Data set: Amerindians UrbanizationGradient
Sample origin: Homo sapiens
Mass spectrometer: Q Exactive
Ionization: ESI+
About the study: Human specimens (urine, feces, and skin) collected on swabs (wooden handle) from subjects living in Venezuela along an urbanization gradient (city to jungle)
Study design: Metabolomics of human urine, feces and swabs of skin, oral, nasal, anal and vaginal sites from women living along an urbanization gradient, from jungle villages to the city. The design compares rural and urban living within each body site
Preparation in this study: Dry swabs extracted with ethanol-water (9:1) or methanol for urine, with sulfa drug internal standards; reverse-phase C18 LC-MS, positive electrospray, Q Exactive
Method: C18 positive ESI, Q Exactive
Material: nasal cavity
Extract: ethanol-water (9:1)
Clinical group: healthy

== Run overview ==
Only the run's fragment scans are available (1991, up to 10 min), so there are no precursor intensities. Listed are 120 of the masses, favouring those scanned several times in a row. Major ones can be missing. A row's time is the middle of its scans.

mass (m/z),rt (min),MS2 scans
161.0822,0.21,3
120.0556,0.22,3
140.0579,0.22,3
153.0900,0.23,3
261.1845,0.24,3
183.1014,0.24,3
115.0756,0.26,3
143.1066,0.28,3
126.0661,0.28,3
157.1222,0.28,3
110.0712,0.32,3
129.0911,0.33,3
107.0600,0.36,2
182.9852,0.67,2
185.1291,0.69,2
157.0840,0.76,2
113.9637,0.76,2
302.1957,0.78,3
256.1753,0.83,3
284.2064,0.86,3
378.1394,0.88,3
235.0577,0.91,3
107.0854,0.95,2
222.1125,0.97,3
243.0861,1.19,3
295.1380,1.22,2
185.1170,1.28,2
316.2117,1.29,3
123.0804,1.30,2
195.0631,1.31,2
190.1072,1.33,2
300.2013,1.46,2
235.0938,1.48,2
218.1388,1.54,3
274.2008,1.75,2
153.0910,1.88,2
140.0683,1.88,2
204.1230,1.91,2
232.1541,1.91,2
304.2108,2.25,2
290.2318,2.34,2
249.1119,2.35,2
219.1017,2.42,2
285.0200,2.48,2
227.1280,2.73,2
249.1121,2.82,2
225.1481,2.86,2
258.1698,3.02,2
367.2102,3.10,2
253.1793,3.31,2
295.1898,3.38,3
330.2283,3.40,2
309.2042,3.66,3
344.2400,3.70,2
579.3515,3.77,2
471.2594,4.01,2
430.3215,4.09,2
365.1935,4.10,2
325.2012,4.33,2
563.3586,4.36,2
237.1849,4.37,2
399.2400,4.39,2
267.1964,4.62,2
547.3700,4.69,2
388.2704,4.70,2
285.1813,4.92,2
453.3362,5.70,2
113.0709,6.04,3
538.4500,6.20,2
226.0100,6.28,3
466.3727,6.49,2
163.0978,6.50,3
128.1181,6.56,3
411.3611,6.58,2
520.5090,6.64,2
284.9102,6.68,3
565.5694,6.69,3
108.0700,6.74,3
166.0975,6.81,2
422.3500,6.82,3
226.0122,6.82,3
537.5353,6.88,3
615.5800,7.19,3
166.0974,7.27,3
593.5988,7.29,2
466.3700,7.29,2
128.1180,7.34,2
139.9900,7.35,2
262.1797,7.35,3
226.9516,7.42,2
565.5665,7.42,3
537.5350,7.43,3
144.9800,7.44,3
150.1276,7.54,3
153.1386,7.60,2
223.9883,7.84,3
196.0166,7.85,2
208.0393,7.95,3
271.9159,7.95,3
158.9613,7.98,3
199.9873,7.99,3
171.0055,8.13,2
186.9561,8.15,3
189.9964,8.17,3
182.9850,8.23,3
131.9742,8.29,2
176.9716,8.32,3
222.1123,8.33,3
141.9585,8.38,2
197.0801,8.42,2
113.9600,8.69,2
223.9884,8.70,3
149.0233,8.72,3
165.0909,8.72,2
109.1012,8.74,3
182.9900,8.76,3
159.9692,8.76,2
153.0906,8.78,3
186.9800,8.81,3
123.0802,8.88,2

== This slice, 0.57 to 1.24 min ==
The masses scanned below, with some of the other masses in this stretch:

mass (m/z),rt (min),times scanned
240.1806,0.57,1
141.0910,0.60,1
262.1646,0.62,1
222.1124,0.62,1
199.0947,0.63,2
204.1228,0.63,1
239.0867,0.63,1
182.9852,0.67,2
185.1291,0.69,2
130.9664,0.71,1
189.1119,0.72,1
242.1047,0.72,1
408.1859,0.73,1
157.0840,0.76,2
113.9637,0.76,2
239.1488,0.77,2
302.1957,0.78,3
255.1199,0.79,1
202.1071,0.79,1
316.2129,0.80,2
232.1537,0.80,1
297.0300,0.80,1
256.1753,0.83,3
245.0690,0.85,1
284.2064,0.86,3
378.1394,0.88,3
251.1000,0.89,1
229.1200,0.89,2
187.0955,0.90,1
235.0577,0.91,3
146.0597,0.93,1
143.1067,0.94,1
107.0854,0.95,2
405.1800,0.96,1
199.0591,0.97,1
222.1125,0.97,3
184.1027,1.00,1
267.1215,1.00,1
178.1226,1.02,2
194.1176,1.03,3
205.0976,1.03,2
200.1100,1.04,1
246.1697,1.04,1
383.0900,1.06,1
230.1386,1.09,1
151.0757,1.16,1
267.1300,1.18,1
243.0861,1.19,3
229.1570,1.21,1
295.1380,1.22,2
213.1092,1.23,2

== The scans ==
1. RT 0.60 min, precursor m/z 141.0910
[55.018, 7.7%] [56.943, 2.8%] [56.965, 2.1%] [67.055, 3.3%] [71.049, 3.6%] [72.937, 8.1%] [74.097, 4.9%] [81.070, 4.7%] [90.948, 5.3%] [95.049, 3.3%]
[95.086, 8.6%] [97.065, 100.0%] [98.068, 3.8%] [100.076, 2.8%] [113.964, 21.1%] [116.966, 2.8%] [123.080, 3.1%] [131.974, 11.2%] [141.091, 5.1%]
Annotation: Composition C8H13O2+; not identified further. (p = 1.00).
Peak assignments: 141.091 = C8H13O2+ precursor | 97.065 = C6H9O+ (loss of C2H4O) | 95.086 = C7H11+ (loss of CH2O2) | 81.070 = C6H9+ (loss of C2H4O2) | 55.018 = C3H3O+ (loss of C5H10O)
Candidates for C8H12O2 [M+H]+, with the chance of each: ethenyl hex-2-enoate, C=COC(=O)C=CCCC (23%) | 6-ethenoxyhex-1-en-3-one, C=COCCCC(=O)C=C (7%) | CCCC=CC(=O)CC=O (in silico) (5%) | 5-oxooct-6-enal, CC=CC(=O)CCCC=O (4%) | ethenyl 4-methylpent-2-enoate, C=COC(=O)C=CC(C)C (4%) | not listed (57%)

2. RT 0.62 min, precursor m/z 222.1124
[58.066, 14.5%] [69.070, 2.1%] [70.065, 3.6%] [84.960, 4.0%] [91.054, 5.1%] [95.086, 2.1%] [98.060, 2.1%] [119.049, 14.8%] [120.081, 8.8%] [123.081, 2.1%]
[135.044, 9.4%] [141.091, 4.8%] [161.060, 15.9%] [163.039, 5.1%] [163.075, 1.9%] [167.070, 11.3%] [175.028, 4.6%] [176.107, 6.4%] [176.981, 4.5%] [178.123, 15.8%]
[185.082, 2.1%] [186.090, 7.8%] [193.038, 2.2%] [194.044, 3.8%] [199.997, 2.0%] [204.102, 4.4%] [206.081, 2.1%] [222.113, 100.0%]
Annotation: Likely formula C12H15NO3 ([M+H]+, ion C12H16NO3+). (p = 0.84).
Peak assignments: 222.113 = C12H16NO3+ precursor | 206.081 = C11H12NO3+ (loss of CH4) | 204.102 = C12H14NO2+ (loss of H2O) | 178.123 = C11H16NO+ (loss of CO2) | 176.107 = C11H14NO+ (loss of CH2O2) | 167.070 = C9H11O3+ (loss of C3H5N) | 163.075 = C10H11O2+ (loss of C2H5NO) | 163.039 = C9H7O3+ (loss of C3H9N) | 161.060 = C10H9O2+ (loss of C2H7NO) | 141.091 = C8H13O2+ (loss of C4H3NO) | 135.044 = C8H7O2+ (loss of C4H9NO) | 123.081 = C8H11O+ (loss of C4H5NO2) | 120.081 = C8H10N+ (loss of C4H6O3) | 119.049 = C8H7O+ (loss of C4H9NO2) | 98.060 = C5H8NO+ (loss of C7H8O2) | 95.086 = C7H11+ (loss of C5H5NO3) | 91.054 = C7H7+ (loss of C5H9NO3) | 70.065 = C4H8N+ (loss of C8H8O3) | 69.070 = C5H9+ (loss of C7H7NO3) | 58.066 = C3H8N+ (loss of C9H8O3)

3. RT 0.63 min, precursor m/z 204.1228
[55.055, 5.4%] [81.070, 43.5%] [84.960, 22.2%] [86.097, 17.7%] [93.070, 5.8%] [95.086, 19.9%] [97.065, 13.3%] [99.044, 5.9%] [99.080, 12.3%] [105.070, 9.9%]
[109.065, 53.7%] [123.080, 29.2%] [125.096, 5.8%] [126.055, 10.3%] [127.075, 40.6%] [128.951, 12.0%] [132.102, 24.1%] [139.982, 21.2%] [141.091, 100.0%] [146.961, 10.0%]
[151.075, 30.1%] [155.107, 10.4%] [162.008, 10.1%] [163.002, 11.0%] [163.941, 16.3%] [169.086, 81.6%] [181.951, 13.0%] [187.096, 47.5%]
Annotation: Composition C9H18NO4+; not identified further. (p = 1.00).
Peak assignments: 187.096 = C9H15O4+ (loss of NH3) | 169.086 = C9H13O3+ (loss of H2O + NH3) | 151.075 = C9H11O2+ (loss of 2 H2O + NH3) | 141.091 = C8H13O2+ (loss of CH5NO2) | 127.075 = C7H11O2+ (loss of C2H7NO2) | 123.080 = C8H11O+ | 109.065 = C7H9O+ | 105.070 = C8H9+ | 99.080 = C6H11O+ (loss of C3H7NO3) | 99.044 = C5H7O2+ (loss of C4H11NO2) | 97.065 = C6H9O+ (loss of C3H9NO3) | 95.086 = C7H11+ (loss of C2H7NO4) | 93.070 = C7H9+ | 81.070 = C6H9+ (loss of C3H9NO4) | 55.055 = C4H7+ (loss of C5H11NO4)

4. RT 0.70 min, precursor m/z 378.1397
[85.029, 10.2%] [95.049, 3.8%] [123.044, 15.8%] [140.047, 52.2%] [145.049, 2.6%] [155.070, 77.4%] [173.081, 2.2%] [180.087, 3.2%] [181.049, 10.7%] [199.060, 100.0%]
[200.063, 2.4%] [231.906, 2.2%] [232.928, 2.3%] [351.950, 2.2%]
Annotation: Glucosyringic acid, COc1cc(C(=O)O)cc(OC)c1OC1OC(CO)C(O)C(O)C1O or a close isomer (C15H20O10, [M+NH4]+). (p = 0.94). Likely class: Tannins.
Peak assignments: 199.060 = C9H11O5+ (loss of C6H13NO5) | 181.049 = C9H9O4+ (loss of C6H15NO6) | 155.070 = C8H11O3+ | 140.047 = C7H8O3+• | 123.044 = C7H7O2+ | 85.029 = C4H5O2+
Candidates for C15H20O10 [M+NH4]+, with the chance of each: Glucosyringic acid, COc1cc(C(=O)O)cc(OC)c1OC1OC(CO)C(O)C(O)C1O (40%) | Benzoic acid + 1O, 2MeO, O-Hex, COc1cc(C(=O)OC2OC(CO)C(O)C(O)C2O)cc(OC)c1O (12%) | not listed (48%)

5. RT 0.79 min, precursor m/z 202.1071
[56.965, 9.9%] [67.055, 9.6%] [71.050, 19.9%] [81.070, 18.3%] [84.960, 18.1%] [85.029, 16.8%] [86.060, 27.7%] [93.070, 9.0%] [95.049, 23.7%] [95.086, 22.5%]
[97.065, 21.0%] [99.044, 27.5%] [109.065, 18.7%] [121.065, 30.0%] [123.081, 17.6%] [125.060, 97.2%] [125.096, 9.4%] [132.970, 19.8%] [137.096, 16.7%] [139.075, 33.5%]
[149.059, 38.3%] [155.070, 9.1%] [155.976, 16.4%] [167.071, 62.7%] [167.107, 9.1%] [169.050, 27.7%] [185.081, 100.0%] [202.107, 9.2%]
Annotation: Composition C9H16NO4+; not identified further. (p = 1.00).
Peak assignments: 202.107 = C9H16NO4+ precursor | 185.081 = C9H13O4+ (loss of NH3) | 167.071 = C9H11O3+ (loss of H2O + NH3) | 155.070 = C8H11O3+ (loss of CH5NO) | 149.059 = C9H9O2+ (loss of 2 H2O + NH3) | 139.075 = C8H11O2+ (loss of CH5NO2) | 125.060 = C7H9O2+ (loss of C2H7NO2) | 123.081 = C8H11O+ (loss of CH5NO3) | 121.065 = C8H9O+ | 109.065 = C7H9O+ (loss of C2H7NO3) | 99.044 = C5H7O2+ (loss of C4H9NO2) | 97.065 = C6H9O+ (loss of C3H7NO3) | 95.086 = C7H11+ (loss of C2H5NO4) | 95.049 = C6H7O+ (loss of C3H9NO3) | 93.070 = C7H9+ (loss of C2H7NO4) | 85.029 = C4H5O2+ (loss of C5H11NO2) | 81.070 = C6H9+ (loss of C3H7NO4) | 71.050 = C4H7O+ (loss of C5H9NO3) | 67.055 = C5H7+ (loss of C4H9NO4)

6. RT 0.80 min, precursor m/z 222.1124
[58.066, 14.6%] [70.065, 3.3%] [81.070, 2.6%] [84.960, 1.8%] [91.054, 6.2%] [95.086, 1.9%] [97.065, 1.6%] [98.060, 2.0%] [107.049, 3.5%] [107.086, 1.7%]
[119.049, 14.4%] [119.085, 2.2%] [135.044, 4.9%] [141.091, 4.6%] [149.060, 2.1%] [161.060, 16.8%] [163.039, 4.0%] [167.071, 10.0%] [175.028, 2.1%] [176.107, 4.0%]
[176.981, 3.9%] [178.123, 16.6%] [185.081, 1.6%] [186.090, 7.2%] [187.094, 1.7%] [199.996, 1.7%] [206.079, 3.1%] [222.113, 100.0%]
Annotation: Likely formula C12H15NO3 ([M+H]+, ion C12H16NO3+). (p = 0.78).
Peak assignments: 222.113 = C12H16NO3+ precursor | 178.123 = C11H16NO+ (loss of CO2) | 176.107 = C11H14NO+ (loss of CH2O2) | 167.071 = C9H11O3+ (loss of C3H5N) | 163.039 = C9H7O3+ (loss of C3H9N) | 161.060 = C10H9O2+ (loss of C2H7NO) | 149.060 = C9H9O2+ (loss of C3H7NO) | 141.091 = C8H13O2+ (loss of C4H3NO) | 135.044 = C8H7O2+ (loss of C4H9NO) | 119.085 = C9H11+ (loss of C3H5NO3) | 119.049 = C8H7O+ (loss of C4H9NO2) | 107.086 = C8H11+ (loss of C4H5NO3) | 107.049 = C7H7O+ (loss of C5H9NO2) | 98.060 = C5H8NO+ (loss of C7H8O2) | 97.065 = C6H9O+ (loss of C6H7NO2) | 95.086 = C7H11+ (loss of C5H5NO3) | 91.054 = C7H7+ (loss of C5H9NO3) | 81.070 = C6H9+ (loss of C6H7NO3) | 70.065 = C4H8N+ (loss of C8H8O3) | 58.066 = C3H8N+ (loss of C9H8O3)

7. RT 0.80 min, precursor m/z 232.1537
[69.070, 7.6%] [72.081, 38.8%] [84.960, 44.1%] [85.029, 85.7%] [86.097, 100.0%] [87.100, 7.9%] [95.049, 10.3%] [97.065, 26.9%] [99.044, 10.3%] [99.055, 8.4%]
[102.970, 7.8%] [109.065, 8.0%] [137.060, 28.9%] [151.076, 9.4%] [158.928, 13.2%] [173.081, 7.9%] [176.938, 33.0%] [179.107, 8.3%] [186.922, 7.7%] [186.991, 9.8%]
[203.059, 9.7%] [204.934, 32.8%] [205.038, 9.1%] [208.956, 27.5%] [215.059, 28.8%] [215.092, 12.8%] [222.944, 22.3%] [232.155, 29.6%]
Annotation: acylcarnitine; CAR 4:0; C11H21NO4; [M+H]+. The spectrum gives chain length, not branching or attachment site.
Peak assignments: 232.155 = C11H22NO4+ precursor | 179.107 = C11H15O2+ (loss of 2 H2O + NH3) | 173.081 = C8H13O4+ (loss of C3H9N) | 151.076 = C9H11O2+ | 137.060 = C8H9O2+ | 109.065 = C7H9O+ | 99.044 = C5H7O2+ (loss of C6H15NO2) | 97.065 = C6H9O+ (loss of C5H13NO3) | 95.049 = C6H7O+ | 86.097 = C5H12N+ (loss of C6H10O4) | 85.029 = C4H5O2+ (loss of C7H17NO2) | 72.081 = C4H10N+ (loss of C7H12O4) | 69.070 = C5H9+ (loss of C6H13NO4)

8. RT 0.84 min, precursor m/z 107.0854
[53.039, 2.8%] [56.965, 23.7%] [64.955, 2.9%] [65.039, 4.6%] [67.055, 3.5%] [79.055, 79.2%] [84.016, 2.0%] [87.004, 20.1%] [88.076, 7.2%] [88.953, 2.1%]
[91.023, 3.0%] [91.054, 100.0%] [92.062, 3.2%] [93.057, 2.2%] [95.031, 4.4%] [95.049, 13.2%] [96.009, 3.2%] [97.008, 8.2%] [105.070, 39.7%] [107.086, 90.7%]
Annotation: Composition C8H11+; not identified further. May be an in-source fragment. (p = 0.99).
Peak assignments: 107.086 = C8H11+ precursor | 91.054 = C7H7+ (loss of CH4) | 79.055 = C6H7+ (loss of C2H4) | 65.039 = C5H5+ (loss of C3H6)

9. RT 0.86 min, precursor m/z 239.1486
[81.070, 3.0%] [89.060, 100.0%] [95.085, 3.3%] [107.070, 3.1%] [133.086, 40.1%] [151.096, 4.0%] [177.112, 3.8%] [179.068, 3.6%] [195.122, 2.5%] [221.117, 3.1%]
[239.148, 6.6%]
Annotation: Composition C10H23O6+; not identified further. May be an in-source fragment. (p = 1.00).
Peak assignments: 239.148 = C10H23O6+ precursor | 89.060 = C4H9O2+ (loss of C6H14O4)

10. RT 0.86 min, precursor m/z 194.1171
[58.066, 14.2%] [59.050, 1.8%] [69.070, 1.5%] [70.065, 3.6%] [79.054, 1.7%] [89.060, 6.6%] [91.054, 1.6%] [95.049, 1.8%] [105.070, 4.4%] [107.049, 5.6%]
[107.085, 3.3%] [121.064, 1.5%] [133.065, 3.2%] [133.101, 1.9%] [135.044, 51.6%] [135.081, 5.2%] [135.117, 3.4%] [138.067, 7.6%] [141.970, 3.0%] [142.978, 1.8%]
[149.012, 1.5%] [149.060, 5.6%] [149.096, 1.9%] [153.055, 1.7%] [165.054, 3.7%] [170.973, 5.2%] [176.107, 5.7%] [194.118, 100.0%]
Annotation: Composition C11H16NO2+; not identified further. (p = 0.99).
Peak assignments: 194.118 = C11H16NO2+ precursor | 176.107 = C11H14NO+ (loss of H2O) | 149.060 = C9H9O2+ (loss of C2H7N) | 135.117 = C10H15+ (loss of CHNO2) | 135.081 = C9H11O+ (loss of C2H5NO) | 135.044 = C8H7O2+ (loss of C3H9N) | 133.065 = C9H9O+ (loss of C2H7NO) | 107.085 = C8H11+ (loss of C3H5NO2) | 107.049 = C7H7O+ (loss of C4H9NO) | 105.070 = C8H9+ (loss of C3H7NO2)

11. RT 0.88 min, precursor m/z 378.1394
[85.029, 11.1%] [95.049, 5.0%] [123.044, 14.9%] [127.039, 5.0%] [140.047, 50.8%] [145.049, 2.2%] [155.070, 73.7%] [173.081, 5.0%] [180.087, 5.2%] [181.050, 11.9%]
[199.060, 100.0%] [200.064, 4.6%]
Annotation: Glucosyringic acid, COc1cc(C(=O)O)cc(OC)c1OC1OC(CO)C(O)C(O)C1O or a close isomer (C15H20O10, [M+NH4]+). (p = 0.94).
Peak assignments: 199.060 = C9H11O5+ (loss of C6H13NO5) | 181.050 = C9H9O4+ (loss of C6H15NO6) | 180.087 = C6H14NO5+ (loss of C9H10O5) | 173.081 = C8H13O4+ | 155.070 = C8H11O3+ | 140.047 = C7H8O3+• | 127.039 = C6H7O3+ | 123.044 = C7H7O2+ | 95.049 = C6H7O+ | 85.029 = C4H5O2+
Candidates for C15H20O10 [M+NH4]+, with the chance of each: Glucosyringic acid, COc1cc(C(=O)O)cc(OC)c1OC1OC(CO)C(O)C(O)C1O (40%) | Benzoic acid + 1O, 2MeO, O-Hex, COc1cc(C(=O)OC2OC(CO)C(O)C(O)C2O)cc(OC)c1O (12%) | not listed (48%)

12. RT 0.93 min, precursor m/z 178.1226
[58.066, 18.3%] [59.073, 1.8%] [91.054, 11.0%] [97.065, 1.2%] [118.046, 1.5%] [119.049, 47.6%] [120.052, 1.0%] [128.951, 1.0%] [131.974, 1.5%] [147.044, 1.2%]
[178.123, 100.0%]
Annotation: Composition C11H16NO+; not identified further. (p = 1.00).
Peak assignments: 178.123 = C11H16NO+ precursor | 119.049 = C8H7O+ (loss of C3H9N) | 91.054 = C7H7+ (loss of C4H9NO) | 58.066 = C3H8N+ (loss of C8H8O)
Candidates for C11H16NO [M]+, with the chance of each: (3-formylphenyl)methyl-trimethylazanium, C[N+](C)(C)Cc1cccc(C=O)c1 (15%) | (2-formylphenyl)methyl-trimethylazanium, C[N+](C)(C)Cc1ccccc1C=O (15%) | trimethyl(phenacyl)azanium, C[N+](C)(C)CC(=O)c1ccccc1 (15%) | (4-formylphenyl)methyl-trimethylazanium, C[N+](C)(C)Cc1ccc(C=O)cc1 (4%) | not listed (51%)

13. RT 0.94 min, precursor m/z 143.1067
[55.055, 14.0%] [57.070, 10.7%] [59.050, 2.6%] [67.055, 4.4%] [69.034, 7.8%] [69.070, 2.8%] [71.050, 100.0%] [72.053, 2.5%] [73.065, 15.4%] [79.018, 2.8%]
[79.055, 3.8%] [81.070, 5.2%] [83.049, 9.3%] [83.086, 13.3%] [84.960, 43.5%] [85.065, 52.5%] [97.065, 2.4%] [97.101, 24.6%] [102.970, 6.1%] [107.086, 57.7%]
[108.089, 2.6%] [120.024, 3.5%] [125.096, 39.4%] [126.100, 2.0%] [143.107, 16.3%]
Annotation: Composition C8H15O2+; not identified further. (p = 1.00).
Peak assignments: 143.107 = C8H15O2+ precursor | 107.086 = C8H11+ (loss of 2 H2O) | 97.101 = C7H13+ (loss of CH2O2) | 85.065 = C5H9O+ (loss of C3H6O) | 83.086 = C6H11+ (loss of C2H4O2) | 83.049 = C5H7O+ (loss of C3H8O) | 81.070 = C6H9+ (loss of C2H6O2) | 73.065 = C4H9O+ (loss of C4H6O) | 71.050 = C4H7O+ (loss of C4H8O) | 69.034 = C4H5O+ (loss of C4H10O) | 67.055 = C5H7+ (loss of C3H8O2) | 57.070 = C4H9+ (loss of C4H6O2) | 55.055 = C4H7+ (loss of C4H8O2)

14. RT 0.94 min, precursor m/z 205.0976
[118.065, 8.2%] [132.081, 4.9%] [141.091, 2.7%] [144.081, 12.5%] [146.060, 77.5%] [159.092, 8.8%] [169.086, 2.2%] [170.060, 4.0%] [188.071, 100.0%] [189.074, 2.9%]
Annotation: [M+H]+ of Tryptophan (C11H12N2O2); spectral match. NC(Cc1c[nH]c2ccccc12)C(=O)O Could also be O=C(O)CNCc1c[nH]c2ccccc12.
Peak assignments: 188.071 = C11H10NO2+ (loss of NH3) | 170.060 = C11H8NO+ (loss of H2O + NH3) | 159.092 = C10H11N2+ (loss of CH2O2) | 146.060 = C9H8NO+ (loss of C2H5NO) | 144.081 = C10H10N+ (loss of CH3NO2) | 132.081 = C9H10N+ (loss of C2H3NO2) | 118.065 = C8H8N+ (loss of C3H5NO2)

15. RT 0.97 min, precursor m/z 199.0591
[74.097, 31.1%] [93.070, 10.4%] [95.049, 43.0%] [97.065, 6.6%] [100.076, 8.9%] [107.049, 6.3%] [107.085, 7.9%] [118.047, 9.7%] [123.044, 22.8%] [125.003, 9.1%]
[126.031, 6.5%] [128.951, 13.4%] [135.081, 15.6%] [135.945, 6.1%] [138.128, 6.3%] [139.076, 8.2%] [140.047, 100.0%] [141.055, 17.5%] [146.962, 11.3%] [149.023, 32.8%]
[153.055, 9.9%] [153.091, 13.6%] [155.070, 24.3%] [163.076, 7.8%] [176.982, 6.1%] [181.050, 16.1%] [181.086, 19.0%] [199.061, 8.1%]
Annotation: Likely formula C9H10O5 ([M+H]+, ion C9H11O5+). (p = 0.96).
Peak assignments: 199.061 = C9H11O5+ precursor | 181.050 = C9H9O4+ (loss of H2O) | 155.070 = C8H11O3+ (loss of CO2) | 153.055 = C8H9O3+ (loss of CH2O2) | 149.023 = C8H5O3+ | 141.055 = C7H9O3+ (loss of C2H2O2) | 140.047 = C7H8O3+• | 123.044 = C7H7O2+ (loss of C2H4O3) | 107.049 = C7H7O+ (loss of C2H4O4) | 97.065 = C6H9O+ (loss of C3H2O4) | 95.049 = C6H7O+ (loss of C3H4O4) | 93.070 = C7H9+ (loss of C2H2O5)
Candidates for C9H10O5 [M+H]+, with the chance of each: Syringic acid, COc1cc(C(=O)O)cc(OC)c1O (12%) | 3-Hydroxy-4,5-dimethoxybenzoic acid, COc1cc(C(=O)O)cc(O)c1OC (9%) | not listed (79%)

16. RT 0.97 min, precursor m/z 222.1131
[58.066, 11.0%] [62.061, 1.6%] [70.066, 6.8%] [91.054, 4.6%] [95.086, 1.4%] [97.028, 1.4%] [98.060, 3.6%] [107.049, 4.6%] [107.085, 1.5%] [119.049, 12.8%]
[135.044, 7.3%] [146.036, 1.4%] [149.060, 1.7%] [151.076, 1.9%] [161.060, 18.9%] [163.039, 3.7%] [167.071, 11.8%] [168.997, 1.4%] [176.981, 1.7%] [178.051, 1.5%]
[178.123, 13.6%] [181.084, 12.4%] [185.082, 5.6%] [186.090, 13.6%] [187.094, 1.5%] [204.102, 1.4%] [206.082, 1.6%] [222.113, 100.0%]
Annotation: Composition C12H16NO3+; not identified further. (p = 0.99).
Peak assignments: 222.113 = C12H16NO3+ precursor | 206.082 = C11H12NO3+ (loss of CH4) | 204.102 = C12H14NO2+ (loss of H2O) | 178.123 = C11H16NO+ (loss of CO2) | 178.051 = C9H8NO3+ (loss of C3H8) | 167.071 = C9H11O3+ (loss of C3H5N) | 163.039 = C9H7O3+ (loss of C3H9N) | 161.060 = C10H9O2+ (loss of C2H7NO) | 151.076 = C9H11O2+ (loss of C3H5NO) | 149.060 = C9H9O2+ (loss of C3H7NO) | 135.044 = C8H7O2+ (loss of C4H9NO) | 119.049 = C8H7O+ (loss of C4H9NO2) | 107.085 = C8H11+ (loss of C4H5NO3) | 107.049 = C7H7O+ (loss of C5H9NO2) | 98.060 = C5H8NO+ (loss of C7H8O2) | 97.028 = C5H5O2+ (loss of C7H11NO) | 95.086 = C7H11+ (loss of C5H5NO3) | 91.054 = C7H7+ (loss of C5H9NO3) | 70.066 = C4H8N+ (loss of C8H8O3) | 62.061 = C2H8NO+ (loss of C10H8O2) | 58.066 = C3H8N+ (loss of C9H8O3)

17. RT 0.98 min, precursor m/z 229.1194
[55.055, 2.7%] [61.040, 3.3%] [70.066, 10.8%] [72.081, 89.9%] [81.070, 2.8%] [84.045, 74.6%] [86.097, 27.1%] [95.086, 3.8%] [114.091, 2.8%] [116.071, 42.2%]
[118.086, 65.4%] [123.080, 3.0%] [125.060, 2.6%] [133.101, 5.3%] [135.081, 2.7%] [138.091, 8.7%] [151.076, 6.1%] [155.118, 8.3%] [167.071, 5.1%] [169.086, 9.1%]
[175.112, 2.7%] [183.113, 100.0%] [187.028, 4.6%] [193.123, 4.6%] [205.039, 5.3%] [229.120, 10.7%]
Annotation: Likely formula C10H16N2O4 ([M+H]+, ion C10H17N2O4+). (p = 0.96).
Peak assignments: 229.120 = C10H17N2O4+ precursor | 183.113 = C9H15N2O2+ (loss of CH2O2) | 169.086 = C9H13O3+ (loss of CH4N2O) | 167.071 = C9H11O3+ (loss of CH6N2O) | 155.118 = C8H15N2O+ (loss of C2H2O3) | 151.076 = C9H11O2+ (loss of CH6N2O2) | 138.091 = C8H12NO+ (loss of C2H5NO3) | 118.086 = C5H12NO2+ (loss of C5H5NO2) | 116.071 = C5H10NO2+ (loss of C5H7NO2) | 86.097 = C5H12N+ (loss of C5H5NO4) | 84.045 = C4H6NO+ (loss of C6H11NO3) | 72.081 = C4H10N+ (loss of C6H7NO4) | 70.066 = C4H8N+ (loss of C6H9NO4)
Candidates for C10H16N2O4 [M+H]+, with the chance of each: Pyroglutamylvaline, CC(C)C(NC(=O)C1CCC(=O)N1)C(=O)O (14%) | not listed (86%)

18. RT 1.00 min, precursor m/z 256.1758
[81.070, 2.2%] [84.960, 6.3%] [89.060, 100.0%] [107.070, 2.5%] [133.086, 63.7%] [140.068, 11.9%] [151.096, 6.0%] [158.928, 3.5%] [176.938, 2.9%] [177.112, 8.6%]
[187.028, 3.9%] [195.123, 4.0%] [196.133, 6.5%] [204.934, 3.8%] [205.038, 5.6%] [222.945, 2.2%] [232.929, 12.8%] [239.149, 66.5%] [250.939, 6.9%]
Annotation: Likely pentaethylene glycol, OCCOCCOCCOCCOCCO (C10H22O6, [M+NH4]+). (p = 0.82).
Peak assignments: 239.149 = C10H23O6+ (loss of NH3) | 177.112 = C8H17O4+ (piece *CCOCCOCCOCCO) | 151.096 = C6H15O4+ (piece *OCCOCCOCCO) | 89.060 = C4H9O2+ (piece *CCOCCO)
Candidates for C10H22O6 [M+NH4]+, with the chance of each: pentaethylene glycol, OCCOCCOCCOCCOCCO (82%) | not listed (18%)

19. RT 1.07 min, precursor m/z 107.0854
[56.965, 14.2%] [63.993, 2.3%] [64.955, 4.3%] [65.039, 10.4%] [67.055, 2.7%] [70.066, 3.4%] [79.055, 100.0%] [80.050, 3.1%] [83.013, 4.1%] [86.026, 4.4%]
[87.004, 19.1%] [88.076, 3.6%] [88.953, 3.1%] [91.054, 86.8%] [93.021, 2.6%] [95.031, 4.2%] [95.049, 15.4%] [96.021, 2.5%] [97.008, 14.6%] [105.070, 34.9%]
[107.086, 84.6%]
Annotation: Composition C8H11+; not identified further. May be an in-source fragment. (p = 0.99).
Peak assignments: 107.086 = C8H11+ precursor | 91.054 = C7H7+ (loss of CH4) | 79.055 = C6H7+ (loss of C2H4) | 65.039 = C5H5+ (loss of C3H6)

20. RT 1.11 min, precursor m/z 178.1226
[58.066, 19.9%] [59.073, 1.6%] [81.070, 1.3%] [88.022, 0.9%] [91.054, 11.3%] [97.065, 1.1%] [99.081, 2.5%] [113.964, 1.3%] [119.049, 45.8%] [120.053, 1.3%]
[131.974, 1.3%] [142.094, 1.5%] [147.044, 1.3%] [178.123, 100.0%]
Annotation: Composition C11H16NO+; not identified further. (p = 1.00).
Peak assignments: 178.123 = C11H16NO+ precursor | 119.049 = C8H7O+ (loss of C3H9N) | 99.081 = C6H11O+ (loss of C5H5N) | 91.054 = C7H7+ (loss of C4H9NO) | 58.066 = C3H8N+ (loss of C8H8O)
Candidates for C11H16NO [M]+, with the chance of each: (3-formylphenyl)methyl-trimethylazanium, C[N+](C)(C)Cc1cccc(C=O)c1 (15%) | (2-formylphenyl)methyl-trimethylazanium, C[N+](C)(C)Cc1ccccc1C=O (15%) | trimethyl(phenacyl)azanium, C[N+](C)(C)CC(=O)c1ccccc1 (15%) | (4-formylphenyl)methyl-trimethylazanium, C[N+](C)(C)Cc1ccc(C=O)cc1 (4%) | not listed (51%)

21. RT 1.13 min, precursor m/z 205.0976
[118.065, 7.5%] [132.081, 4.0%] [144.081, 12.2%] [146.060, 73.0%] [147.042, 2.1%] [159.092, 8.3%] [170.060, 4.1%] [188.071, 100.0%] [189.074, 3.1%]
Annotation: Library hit: Tryptophan; C11H12N2O2; [M+H]+; NC(Cc1c[nH]c2ccccc12)C(=O)O. Ambiguous: O=C(O)CNCc1c[nH]c2ccccc12 fits too.
Peak assignments: 188.071 = C11H10NO2+ (loss of NH3) | 170.060 = C11H8NO+ (loss of H2O + NH3) | 159.092 = C10H11N2+ (loss of CH2O2) | 146.060 = C9H8NO+ (loss of C2H5NO) | 144.081 = C10H10N+ (loss of CH3NO2) | 132.081 = C9H10N+ (loss of C2H3NO2) | 118.065 = C8H8N+ (loss of C3H5NO2)

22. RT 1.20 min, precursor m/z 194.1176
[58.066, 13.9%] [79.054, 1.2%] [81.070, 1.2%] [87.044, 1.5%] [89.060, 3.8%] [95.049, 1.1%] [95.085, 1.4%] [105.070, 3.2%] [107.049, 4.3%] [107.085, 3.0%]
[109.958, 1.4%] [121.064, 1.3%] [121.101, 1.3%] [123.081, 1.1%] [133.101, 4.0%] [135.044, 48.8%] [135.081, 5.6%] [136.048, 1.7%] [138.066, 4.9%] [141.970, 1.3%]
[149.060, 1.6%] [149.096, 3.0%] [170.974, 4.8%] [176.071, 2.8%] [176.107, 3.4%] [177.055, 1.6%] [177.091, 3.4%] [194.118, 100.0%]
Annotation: Composition C11H16NO2+; not identified further. (p = 0.98).
Peak assignments: 194.118 = C11H16NO2+ precursor | 177.091 = C11H13O2+ (loss of NH3) | 176.107 = C11H14NO+ (loss of H2O) | 149.096 = C10H13O+ (loss of CH3NO) | 135.081 = C9H11O+ (loss of C2H5NO) | 135.044 = C8H7O2+ (loss of C3H9N) | 107.085 = C8H11+ (loss of C3H5NO2) | 107.049 = C7H7O+ (loss of C4H9NO) | 105.070 = C8H9+ (loss of C3H7NO2) | 58.066 = C3H8N+ (loss of C8H8O2)

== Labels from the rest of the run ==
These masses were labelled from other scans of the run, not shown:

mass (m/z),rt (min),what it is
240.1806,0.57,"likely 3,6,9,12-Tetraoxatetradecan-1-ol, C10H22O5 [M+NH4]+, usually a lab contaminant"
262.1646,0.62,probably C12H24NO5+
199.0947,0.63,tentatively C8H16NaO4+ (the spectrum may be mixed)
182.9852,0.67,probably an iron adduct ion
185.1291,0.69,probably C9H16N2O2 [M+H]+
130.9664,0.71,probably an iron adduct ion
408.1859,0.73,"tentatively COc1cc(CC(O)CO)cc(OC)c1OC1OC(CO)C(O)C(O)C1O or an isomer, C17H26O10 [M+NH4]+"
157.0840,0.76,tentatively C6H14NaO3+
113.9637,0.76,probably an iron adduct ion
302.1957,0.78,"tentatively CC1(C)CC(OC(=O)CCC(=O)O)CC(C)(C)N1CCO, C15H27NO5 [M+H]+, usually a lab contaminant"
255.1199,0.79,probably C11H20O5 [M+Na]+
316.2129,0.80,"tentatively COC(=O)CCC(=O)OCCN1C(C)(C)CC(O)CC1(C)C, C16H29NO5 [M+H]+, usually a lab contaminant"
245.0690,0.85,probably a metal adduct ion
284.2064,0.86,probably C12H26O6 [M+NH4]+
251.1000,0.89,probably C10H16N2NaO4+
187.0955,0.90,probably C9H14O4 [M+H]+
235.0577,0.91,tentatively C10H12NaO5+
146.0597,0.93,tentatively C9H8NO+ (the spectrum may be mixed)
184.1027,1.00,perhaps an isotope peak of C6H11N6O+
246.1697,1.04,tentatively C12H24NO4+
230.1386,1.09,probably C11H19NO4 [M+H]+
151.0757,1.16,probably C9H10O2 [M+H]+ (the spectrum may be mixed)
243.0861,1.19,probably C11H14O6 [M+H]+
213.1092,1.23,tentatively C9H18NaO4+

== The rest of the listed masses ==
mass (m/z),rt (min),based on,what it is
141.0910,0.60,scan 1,C8H13O2+
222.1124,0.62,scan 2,probably C12H15NO3 [M+H]+
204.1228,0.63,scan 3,C9H18NO4+
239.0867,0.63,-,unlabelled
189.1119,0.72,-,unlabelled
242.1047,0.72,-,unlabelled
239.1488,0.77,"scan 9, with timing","probably [M+H]+ of the molecule that gives 256.1753 (likely pentaethylene glycol), usually a lab contaminant"
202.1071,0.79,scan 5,C9H16NO4+
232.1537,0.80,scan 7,"CAR 4:0, C11H21NO4 [M+H]+"
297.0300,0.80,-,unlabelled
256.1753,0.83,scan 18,"likely pentaethylene glycol, C10H22O6 [M+NH4]+, usually a lab contaminant"
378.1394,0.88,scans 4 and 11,"Glucosyringic acid or an isomer, C15H20O10 [M+NH4]+"
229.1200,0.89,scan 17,probably C10H16N2O4 [M+H]+
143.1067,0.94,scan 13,C8H15O2+
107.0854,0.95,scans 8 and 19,C8H11+
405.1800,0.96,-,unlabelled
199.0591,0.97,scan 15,probably C9H10O5 [M+H]+
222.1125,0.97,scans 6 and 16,probably C12H15NO3 [M+H]+
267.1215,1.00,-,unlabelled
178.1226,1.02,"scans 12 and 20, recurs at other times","C11H16NO+ (perhaps background, or a peak's tail)"
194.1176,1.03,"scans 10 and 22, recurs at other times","C11H16NO2+ (perhaps background, or a peak's tail)"
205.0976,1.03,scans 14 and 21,"putatively Tryptophan or an isomer, C11H12N2O2 [M+H]+"
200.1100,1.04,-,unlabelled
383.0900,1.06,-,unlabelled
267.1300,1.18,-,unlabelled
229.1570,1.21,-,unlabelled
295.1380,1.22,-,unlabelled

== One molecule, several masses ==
- At 0.83 min, 2 masses probably come from one molecule, likely pentaethylene glycol (C10H22O6), usually a lab contaminant: 256.1753 [M+NH4]+ and 239.1488 [M+H]+.